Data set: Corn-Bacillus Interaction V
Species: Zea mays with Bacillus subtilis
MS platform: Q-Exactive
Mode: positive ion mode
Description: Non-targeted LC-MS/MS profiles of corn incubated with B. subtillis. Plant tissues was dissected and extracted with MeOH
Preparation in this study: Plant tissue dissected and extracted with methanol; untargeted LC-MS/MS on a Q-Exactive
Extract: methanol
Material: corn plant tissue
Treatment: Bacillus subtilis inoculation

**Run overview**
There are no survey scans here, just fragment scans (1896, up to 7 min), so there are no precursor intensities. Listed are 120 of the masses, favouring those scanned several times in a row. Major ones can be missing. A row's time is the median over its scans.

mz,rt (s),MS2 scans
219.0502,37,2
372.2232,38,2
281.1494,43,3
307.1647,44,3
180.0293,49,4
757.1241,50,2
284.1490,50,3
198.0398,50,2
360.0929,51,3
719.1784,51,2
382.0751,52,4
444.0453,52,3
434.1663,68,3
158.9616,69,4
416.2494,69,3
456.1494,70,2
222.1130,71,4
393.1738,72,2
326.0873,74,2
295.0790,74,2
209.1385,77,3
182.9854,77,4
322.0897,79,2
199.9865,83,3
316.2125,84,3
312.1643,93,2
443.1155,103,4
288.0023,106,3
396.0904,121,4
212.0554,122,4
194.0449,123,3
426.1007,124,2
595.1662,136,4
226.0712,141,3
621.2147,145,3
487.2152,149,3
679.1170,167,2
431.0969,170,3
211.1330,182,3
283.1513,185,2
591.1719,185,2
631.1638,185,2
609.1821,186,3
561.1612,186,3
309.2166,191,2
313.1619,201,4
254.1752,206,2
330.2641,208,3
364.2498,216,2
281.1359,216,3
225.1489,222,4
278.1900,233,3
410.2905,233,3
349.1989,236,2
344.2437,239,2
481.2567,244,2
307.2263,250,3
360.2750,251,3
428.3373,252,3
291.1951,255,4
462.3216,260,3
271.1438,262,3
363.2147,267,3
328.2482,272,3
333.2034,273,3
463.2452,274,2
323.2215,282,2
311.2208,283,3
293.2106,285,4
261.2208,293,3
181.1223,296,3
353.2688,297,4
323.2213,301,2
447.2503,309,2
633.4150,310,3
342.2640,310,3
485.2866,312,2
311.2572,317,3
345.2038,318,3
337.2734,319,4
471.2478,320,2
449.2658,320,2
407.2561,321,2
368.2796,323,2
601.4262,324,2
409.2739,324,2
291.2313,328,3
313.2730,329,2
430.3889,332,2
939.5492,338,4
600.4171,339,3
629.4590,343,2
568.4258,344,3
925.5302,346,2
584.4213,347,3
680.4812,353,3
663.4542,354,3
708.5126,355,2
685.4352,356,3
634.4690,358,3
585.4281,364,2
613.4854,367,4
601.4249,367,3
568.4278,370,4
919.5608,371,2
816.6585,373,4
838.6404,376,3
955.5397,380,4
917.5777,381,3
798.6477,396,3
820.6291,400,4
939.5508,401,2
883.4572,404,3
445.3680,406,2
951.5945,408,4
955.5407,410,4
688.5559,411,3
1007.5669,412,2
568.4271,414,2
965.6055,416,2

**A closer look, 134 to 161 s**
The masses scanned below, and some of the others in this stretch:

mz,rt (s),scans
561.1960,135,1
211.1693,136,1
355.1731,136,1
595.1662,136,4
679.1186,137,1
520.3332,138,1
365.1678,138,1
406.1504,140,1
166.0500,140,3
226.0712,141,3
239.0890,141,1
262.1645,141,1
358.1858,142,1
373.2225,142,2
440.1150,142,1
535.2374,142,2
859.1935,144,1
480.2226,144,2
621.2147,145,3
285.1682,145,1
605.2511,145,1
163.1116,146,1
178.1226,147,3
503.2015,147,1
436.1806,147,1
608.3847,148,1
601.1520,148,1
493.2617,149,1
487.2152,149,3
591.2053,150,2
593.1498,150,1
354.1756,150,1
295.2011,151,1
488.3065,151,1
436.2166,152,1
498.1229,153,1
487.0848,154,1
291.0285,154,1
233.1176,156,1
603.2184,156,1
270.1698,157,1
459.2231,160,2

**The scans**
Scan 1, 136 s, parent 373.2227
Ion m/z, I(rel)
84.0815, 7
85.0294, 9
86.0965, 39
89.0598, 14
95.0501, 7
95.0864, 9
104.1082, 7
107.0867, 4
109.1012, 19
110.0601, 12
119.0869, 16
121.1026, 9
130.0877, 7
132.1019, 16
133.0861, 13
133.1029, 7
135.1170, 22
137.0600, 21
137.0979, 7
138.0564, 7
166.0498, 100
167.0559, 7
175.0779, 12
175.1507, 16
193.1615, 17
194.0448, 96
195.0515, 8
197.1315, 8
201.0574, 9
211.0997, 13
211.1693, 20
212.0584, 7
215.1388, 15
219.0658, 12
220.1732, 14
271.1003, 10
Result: Reads as metal adduct ion. Estimated probability 0.77.

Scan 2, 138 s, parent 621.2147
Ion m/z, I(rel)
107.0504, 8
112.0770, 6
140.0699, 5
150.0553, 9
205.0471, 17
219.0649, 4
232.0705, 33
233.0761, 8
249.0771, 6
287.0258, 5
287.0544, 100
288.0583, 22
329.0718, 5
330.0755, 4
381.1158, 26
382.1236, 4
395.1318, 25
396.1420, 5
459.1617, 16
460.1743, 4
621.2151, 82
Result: Tentatively COc1cc(C=CCO)cc(OC)c1OC(CO)C(O)c1cc(OC)c(OC2OC(CO)C(O)C(O)C2O)c(OC)c1 or a related isomer (C28H38O14, [M+Na]+). Estimated probability 0.51.
Candidates for C28H38O14 [M+Na]+, with the chance of each:
- COc1cc(C=CCO)cc(OC)c1OC(CO)C(O)c1cc(OC)c(OC2OC(CO)C(O)C(O)C2O)c(OC)c1 (0.07)
- COc1cc(C(O)C(COC2OC(CO)C(O)C(O)C2O)Oc2c(OC)cc(CC=CO)cc2OC)cc(OC)c1O (0.05)
- none of these (0.88)
Fragment ions:
- 205.0471 = C9H10NaO4+
- 232.0705 = C11H13NaO4+•
- 249.0771 = C13H13O5+
- 287.0258 = C7H11O12+
- 329.0718 = C10H17O12+
- 459.1617 = C22H28NaO9+
- 621.2151 = C28H38NaO14+ (precursor)

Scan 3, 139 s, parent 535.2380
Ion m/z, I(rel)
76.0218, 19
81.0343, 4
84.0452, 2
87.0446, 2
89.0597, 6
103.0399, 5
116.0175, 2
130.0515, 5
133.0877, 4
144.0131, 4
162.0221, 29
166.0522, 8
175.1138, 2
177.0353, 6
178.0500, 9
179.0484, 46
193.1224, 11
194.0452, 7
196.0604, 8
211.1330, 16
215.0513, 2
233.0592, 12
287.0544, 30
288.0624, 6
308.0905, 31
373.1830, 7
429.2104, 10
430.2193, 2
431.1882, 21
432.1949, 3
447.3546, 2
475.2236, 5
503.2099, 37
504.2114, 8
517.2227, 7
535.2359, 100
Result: Precursor loses CH4O to 503.2099, C6H10O5 to 373.1830, C12H20O10 to 211.1330. Small ions: 103.0399 C4H7O3+, 89.0597 C4H9O2+, 81.0343 C5H5O+.

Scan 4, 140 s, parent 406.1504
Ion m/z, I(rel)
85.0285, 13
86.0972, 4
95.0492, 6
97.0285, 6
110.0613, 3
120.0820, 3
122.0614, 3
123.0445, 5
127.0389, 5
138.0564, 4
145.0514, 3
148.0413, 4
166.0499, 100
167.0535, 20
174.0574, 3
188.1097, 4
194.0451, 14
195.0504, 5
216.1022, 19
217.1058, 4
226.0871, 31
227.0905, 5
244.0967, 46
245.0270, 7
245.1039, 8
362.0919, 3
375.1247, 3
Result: Precursor loses C6H10O5 to 244.0967, C6H12O6 to 226.0871. Small ions: 85.0285 C4H5O2+.

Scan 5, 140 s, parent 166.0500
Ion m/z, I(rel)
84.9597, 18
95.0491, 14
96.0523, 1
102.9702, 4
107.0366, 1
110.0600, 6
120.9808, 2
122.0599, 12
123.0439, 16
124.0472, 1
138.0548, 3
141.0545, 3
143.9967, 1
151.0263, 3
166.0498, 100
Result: Composition C8H8NO3+; not identified further. Estimated probability 1.00. Class: Benzoxazoles. Possibly formed in the source.
Fragment ions:
- 95.0491 = C6H7O+
- 110.0600 = C6H8NO+
- 122.0599 = C7H8NO+
- 123.0439 = C7H7O2+
- 138.0548 = C7H8NO2+
- 151.0263 = C7H5NO3+•
- 166.0498 = C8H8NO3+ (precursor)

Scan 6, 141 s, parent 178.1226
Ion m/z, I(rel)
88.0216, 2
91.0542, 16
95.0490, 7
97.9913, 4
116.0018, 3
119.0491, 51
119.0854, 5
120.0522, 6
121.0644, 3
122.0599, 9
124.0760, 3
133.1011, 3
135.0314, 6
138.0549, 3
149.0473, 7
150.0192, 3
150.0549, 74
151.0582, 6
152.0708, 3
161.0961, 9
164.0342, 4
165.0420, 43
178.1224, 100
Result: Likely formula C11H15NO ([M+H]+, ion C11H16NO+).

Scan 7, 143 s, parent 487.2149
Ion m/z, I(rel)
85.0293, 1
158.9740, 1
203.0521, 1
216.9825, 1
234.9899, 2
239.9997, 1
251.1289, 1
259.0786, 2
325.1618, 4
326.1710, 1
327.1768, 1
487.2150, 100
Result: Likely formula C21H36O11 ([M+Na]+, ion C21H36NaO11+). Estimated probability 0.76.
Fragment ions:
- 85.0293 = C4H5O2+
- 203.0521 = C6H12NaO6+
- 251.1289 = C14H19O4+
- 259.0786 = C9H16NaO7+
- 325.1618 = C15H26NaO6+
- 327.1768 = C15H28NaO6+
- 487.2150 = C21H36NaO11+ (precursor)

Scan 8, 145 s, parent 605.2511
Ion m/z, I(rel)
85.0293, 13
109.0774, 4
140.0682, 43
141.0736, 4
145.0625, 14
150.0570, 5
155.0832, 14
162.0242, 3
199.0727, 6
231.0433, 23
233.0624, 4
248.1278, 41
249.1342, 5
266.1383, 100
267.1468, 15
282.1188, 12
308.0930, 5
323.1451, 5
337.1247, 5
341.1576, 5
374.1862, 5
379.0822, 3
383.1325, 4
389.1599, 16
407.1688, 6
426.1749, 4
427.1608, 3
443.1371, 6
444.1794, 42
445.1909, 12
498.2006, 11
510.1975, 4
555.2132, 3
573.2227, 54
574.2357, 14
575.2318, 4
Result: Precursor loses CH4O to 573.2227. Small ions: 85.0293 C4H5O2+.

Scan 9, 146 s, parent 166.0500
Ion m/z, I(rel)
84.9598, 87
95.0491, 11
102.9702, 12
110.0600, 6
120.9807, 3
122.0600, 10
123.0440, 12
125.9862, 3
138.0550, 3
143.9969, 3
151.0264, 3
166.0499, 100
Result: Best ion formula, uncertain: C8H8NO3+. Possibly formed in the source.

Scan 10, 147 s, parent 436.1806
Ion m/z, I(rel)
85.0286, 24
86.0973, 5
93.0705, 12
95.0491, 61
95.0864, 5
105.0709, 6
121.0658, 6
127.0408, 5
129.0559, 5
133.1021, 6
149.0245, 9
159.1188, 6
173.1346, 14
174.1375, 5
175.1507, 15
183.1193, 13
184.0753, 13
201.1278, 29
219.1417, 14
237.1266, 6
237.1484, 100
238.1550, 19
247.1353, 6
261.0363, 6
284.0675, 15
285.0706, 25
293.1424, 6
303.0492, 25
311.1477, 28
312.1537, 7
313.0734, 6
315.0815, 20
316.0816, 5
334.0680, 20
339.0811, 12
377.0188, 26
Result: Small ions: 133.1021 C10H13+, 121.0658 C8H9O+, 105.0709 C8H9+, 95.0864 C7H11+, 93.0705 C7H9+, 86.0973 C5H12N+, 85.0286 C4H5O2+.

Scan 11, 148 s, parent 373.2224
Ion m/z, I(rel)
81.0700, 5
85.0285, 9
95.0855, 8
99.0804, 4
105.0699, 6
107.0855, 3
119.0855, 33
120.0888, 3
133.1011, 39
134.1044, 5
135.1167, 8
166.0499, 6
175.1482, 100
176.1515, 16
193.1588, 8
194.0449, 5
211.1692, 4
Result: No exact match. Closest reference: Linarionoside B, CC1=C(CCC(C)OC2OC(CO)C(O)C(O)C2O)C(C)(C)CC(O)C1 ([M+H]+ 375.2377), shifted by -2.0157 (-H2). (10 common, 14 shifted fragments) Ion C19H33O7+, neutral C19H32O7. The link is tentative.
Fragment ions:
- 81.0700 = C6H9+
- 85.0285 = C4H5O2+
- 95.0855 = C7H11+
- 99.0804 = C6H11O+
- 105.0699 = C8H9+
- 107.0855 = C8H11+
- 119.0855 = C9H11+
- 133.1011 = C10H13+
- 135.1167 = C10H15+
- 175.1482 = C13H19+
- 193.1588 = C13H21O+
- 211.1692 = C13H23O2+

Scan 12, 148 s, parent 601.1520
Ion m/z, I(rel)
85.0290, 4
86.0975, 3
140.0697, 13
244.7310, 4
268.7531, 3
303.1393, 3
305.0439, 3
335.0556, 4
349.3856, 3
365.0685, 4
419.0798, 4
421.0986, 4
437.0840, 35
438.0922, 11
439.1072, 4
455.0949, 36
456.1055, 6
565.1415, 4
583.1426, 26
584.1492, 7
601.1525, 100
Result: Likely formula C27H30O14 ([M+Na]+, ion C27H30NaO14+). Estimated probability 0.99.
Candidates for C27H30O14 [M+Na]+, with the chance of each:
- Vitexin-2''-O-rhamnoside, CC1OC(OC2C(c3c(O)cc(O)c4c(=O)cc(-c5ccc(O)cc5)oc34)OC(CO)C(O)C2O)C(O)C(O)C1O (0.10)
- none of these (0.90)
Fragment ions:
- 85.0290 = C4H5O2+
- 303.1393 = C21H19O2+
- 335.0556 = C19H11O6+
- 365.0685 = C11H18NaO12+
- 421.0986 = C16H21O13+
- 437.0840 = C21H18NaO9+
- 438.0922 = C21H19NaO9+•
- 455.0949 = C21H20NaO10+
- 583.1426 = C27H28NaO13+
- 584.1492 = C27H29NaO13+•
- 601.1525 = C27H30NaO14+ (precursor)

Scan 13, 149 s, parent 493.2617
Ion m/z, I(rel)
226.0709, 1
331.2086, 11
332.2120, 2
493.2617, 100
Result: Likely formula C21H42O11 ([M+Na]+, ion C21H42NaO11+). Estimated probability 0.93.
Fragment ions:
- 331.2086 = C15H32NaO6+
- 493.2617 = C21H42NaO11+ (precursor)

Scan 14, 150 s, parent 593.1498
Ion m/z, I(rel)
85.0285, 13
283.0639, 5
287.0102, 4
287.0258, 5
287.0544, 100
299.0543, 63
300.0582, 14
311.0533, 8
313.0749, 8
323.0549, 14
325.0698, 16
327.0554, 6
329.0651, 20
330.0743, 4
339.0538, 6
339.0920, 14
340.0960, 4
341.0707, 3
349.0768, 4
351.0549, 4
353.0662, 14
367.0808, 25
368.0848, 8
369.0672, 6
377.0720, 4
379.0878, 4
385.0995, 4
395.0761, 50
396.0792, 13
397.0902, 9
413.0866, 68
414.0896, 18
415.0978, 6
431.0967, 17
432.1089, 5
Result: Composition C27H29O15+; not identified further. Estimated probability 1.00. Class: Flavonoids.
Fragment ions:
- 85.0285 = C4H5O2+
- 287.0258 = C7H11O12+
- 287.0544 = C15H11O6+
- 299.0543 = C16H11O6+
- 311.0533 = C17H11O6+
- 313.0749 = C10H17O11+
- 323.0549 = C18H11O6+
- 325.0698 = C18H13O6+
- 327.0554 = C10H15O12+
- 329.0651 = C17H13O7+
- 339.0538 = C11H15O12+
- 339.0920 = C12H19O11+
- 351.0549 = C12H15O12+
- 353.0662 = C19H13O7+
- 367.0808 = C20H15O7+
- 369.0672 = C12H17O13+
- 377.0720 = C14H17O12+
- 385.0995 = C13H21O13+
- 395.0761 = C21H15O8+
- 397.0902 = C21H17O8+
- 413.0866 = C21H17O9+
- 431.0967 = C21H19O10+

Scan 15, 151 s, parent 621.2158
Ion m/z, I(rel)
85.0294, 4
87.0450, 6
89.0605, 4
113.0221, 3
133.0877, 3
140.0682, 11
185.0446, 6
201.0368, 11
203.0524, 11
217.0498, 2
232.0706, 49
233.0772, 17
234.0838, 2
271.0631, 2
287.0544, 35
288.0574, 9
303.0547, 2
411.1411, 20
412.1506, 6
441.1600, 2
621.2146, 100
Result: Likely formula C28H38O14 ([M+Na]+, ion C28H38NaO14+). Estimated probability 0.94.
Candidates for C28H38O14 [M+Na]+, with the chance of each:
- COc1cc(C(O)C(COC2OC(CO)C(O)C(O)C2O)Oc2c(OC)cc(CC=CO)cc2OC)cc(OC)c1O (0.10)
- COc1cc(C(OC2OC(CO)C(O)C(O)C2O)C(CO)Oc2c(OC)cc(C=CCO)cc2OC)cc(OC)c1O (0.09)
- COc1cc(C=CCO)cc(OC)c1OC(CO)C(O)c1cc(OC)c(OC2OC(CO)C(O)C(O)C2O)c(OC)c1 (0.04)
- none of these (0.77)
Fragment ions:
- 85.0294 = C4H5O2+
- 87.0450 = C4H7O2+
- 89.0605 = C4H9O2+
- 185.0446 = C8H9O5+
- 201.0368 = C6H10NaO6+
- 203.0524 = C6H12NaO6+
- 217.0498 = C12H9O4+
- 232.0706 = C11H13NaO4+•
- 233.0772 = C11H14NaO4+
- 411.1411 = C21H24NaO7+
- 412.1506 = C21H25NaO7+•
- 621.2146 = C28H38NaO14+ (precursor)

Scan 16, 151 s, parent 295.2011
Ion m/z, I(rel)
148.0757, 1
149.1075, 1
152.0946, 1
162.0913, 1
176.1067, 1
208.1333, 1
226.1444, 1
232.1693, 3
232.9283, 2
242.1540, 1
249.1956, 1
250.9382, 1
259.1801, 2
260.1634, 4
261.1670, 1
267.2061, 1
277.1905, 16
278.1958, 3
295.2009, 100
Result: Formula C16H26N2O3 ([M+H]+), rings plus double bonds: 5. No structure assigned.
Fragment ions:
- 148.0757 = C9H10NO+
- 162.0913 = C10H12NO+
- 208.1333 = C12H18NO2+
- 232.1693 = C15H22NO+
- 242.1540 = C16H20NO+
- 259.1801 = C16H23N2O+
- 260.1634 = C16H22NO2+
- 277.1905 = C16H25N2O2+
- 295.2009 = C16H27N2O3+ (precursor)

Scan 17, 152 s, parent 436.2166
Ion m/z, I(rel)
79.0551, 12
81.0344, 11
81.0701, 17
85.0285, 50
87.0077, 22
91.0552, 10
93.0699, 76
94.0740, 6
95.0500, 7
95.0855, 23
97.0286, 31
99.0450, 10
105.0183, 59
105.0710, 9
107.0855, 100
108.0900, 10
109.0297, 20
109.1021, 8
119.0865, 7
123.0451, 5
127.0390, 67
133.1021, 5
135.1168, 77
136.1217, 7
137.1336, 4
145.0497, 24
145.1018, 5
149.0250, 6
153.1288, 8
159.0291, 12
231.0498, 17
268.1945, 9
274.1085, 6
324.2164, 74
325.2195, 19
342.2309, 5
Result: Composition C19H34NO10+; not identified further. Estimated probability 1.00.
Fragment ions:
- 79.0551 = C6H7+
- 81.0344 = C5H5O+
- 81.0701 = C6H9+
- 85.0285 = C4H5O2+
- 87.0077 = C3H3O3+
- 91.0552 = C7H7+
- 93.0699 = C7H9+
- 95.0500 = C6H7O+
- 95.0855 = C7H11+
- 97.0286 = C5H5O2+
- 99.0450 = C5H7O2+
- 105.0183 = C3H5O4+
- 105.0710 = C8H9+
- 107.0855 = C8H11+
- 109.1021 = C8H13+
- 119.0865 = C9H11+
- 123.0451 = C7H7O2+
- 127.0390 = C6H7O3+
- 133.1021 = C10H13+
- 135.1168 = C10H15+
- 145.0497 = C6H9O4+
- 145.1018 = C11H13+
- 159.0291 = C6H7O5+
- 231.0498 = C9H11O7+
- 324.2164 = C18H30NO4+

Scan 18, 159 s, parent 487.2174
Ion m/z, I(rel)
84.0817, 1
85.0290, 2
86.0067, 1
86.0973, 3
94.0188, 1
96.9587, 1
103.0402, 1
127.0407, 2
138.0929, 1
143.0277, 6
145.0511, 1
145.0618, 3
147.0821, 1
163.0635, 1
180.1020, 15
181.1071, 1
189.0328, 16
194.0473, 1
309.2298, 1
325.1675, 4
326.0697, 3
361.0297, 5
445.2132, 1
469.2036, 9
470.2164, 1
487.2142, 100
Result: Small ions: 86.0973 C5H12N+, 85.0290 C4H5O2+, 84.0817 C5H10N+.

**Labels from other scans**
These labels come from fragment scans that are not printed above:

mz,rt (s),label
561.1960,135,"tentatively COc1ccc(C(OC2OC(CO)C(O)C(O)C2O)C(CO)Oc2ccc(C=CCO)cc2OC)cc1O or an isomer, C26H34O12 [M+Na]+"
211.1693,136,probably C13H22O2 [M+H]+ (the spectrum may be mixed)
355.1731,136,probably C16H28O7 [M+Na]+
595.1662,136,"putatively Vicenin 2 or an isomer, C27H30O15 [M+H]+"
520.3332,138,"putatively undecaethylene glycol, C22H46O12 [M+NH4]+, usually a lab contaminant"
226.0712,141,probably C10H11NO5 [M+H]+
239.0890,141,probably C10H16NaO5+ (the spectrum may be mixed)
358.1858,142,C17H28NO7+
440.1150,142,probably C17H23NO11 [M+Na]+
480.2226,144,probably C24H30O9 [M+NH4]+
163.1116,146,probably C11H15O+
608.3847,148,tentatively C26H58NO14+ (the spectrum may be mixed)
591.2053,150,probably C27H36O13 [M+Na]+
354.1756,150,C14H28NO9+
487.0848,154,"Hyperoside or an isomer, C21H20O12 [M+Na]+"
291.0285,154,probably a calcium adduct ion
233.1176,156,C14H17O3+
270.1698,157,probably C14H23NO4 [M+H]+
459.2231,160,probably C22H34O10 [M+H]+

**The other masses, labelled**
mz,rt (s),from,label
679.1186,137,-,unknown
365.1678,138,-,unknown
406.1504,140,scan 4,unknown
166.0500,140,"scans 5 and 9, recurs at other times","C8H8NO3+ (perhaps background, or a peak's tail)"
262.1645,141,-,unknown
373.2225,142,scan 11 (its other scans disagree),probably C19H32O7 [M+H]+
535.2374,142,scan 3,unknown
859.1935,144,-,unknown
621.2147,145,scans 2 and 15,"tentatively COc1cc(C=CCO)cc(OC)c1OC(CO)C(O)c1cc(OC)c(OC2OC(CO)C(O)C(O)C2O)c(OC)c1 or an isomer, C28H38O14 [M+Na]+"
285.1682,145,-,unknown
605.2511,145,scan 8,unknown
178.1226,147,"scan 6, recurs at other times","probably C11H15NO [M+H]+ (perhaps background, or a peak's tail)"
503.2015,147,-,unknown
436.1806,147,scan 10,unknown
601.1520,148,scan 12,probably C27H30O14 [M+Na]+
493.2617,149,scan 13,probably C21H42O11 [M+Na]+
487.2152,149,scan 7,probably C21H36O11 [M+Na]+
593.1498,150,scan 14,C27H29O15+
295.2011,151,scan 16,probably C16H26N2O3 [M+H]+
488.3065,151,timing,probably [M+NH4]+ of the molecule that gives 493.2617 (C21H42O11)
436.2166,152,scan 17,C19H34NO10+
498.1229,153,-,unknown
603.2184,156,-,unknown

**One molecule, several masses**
- At 149 s, 2 masses probably come from one molecule, C21H42O11: 493.2617 [M+Na]+ and 488.3065 [M+NH4]+.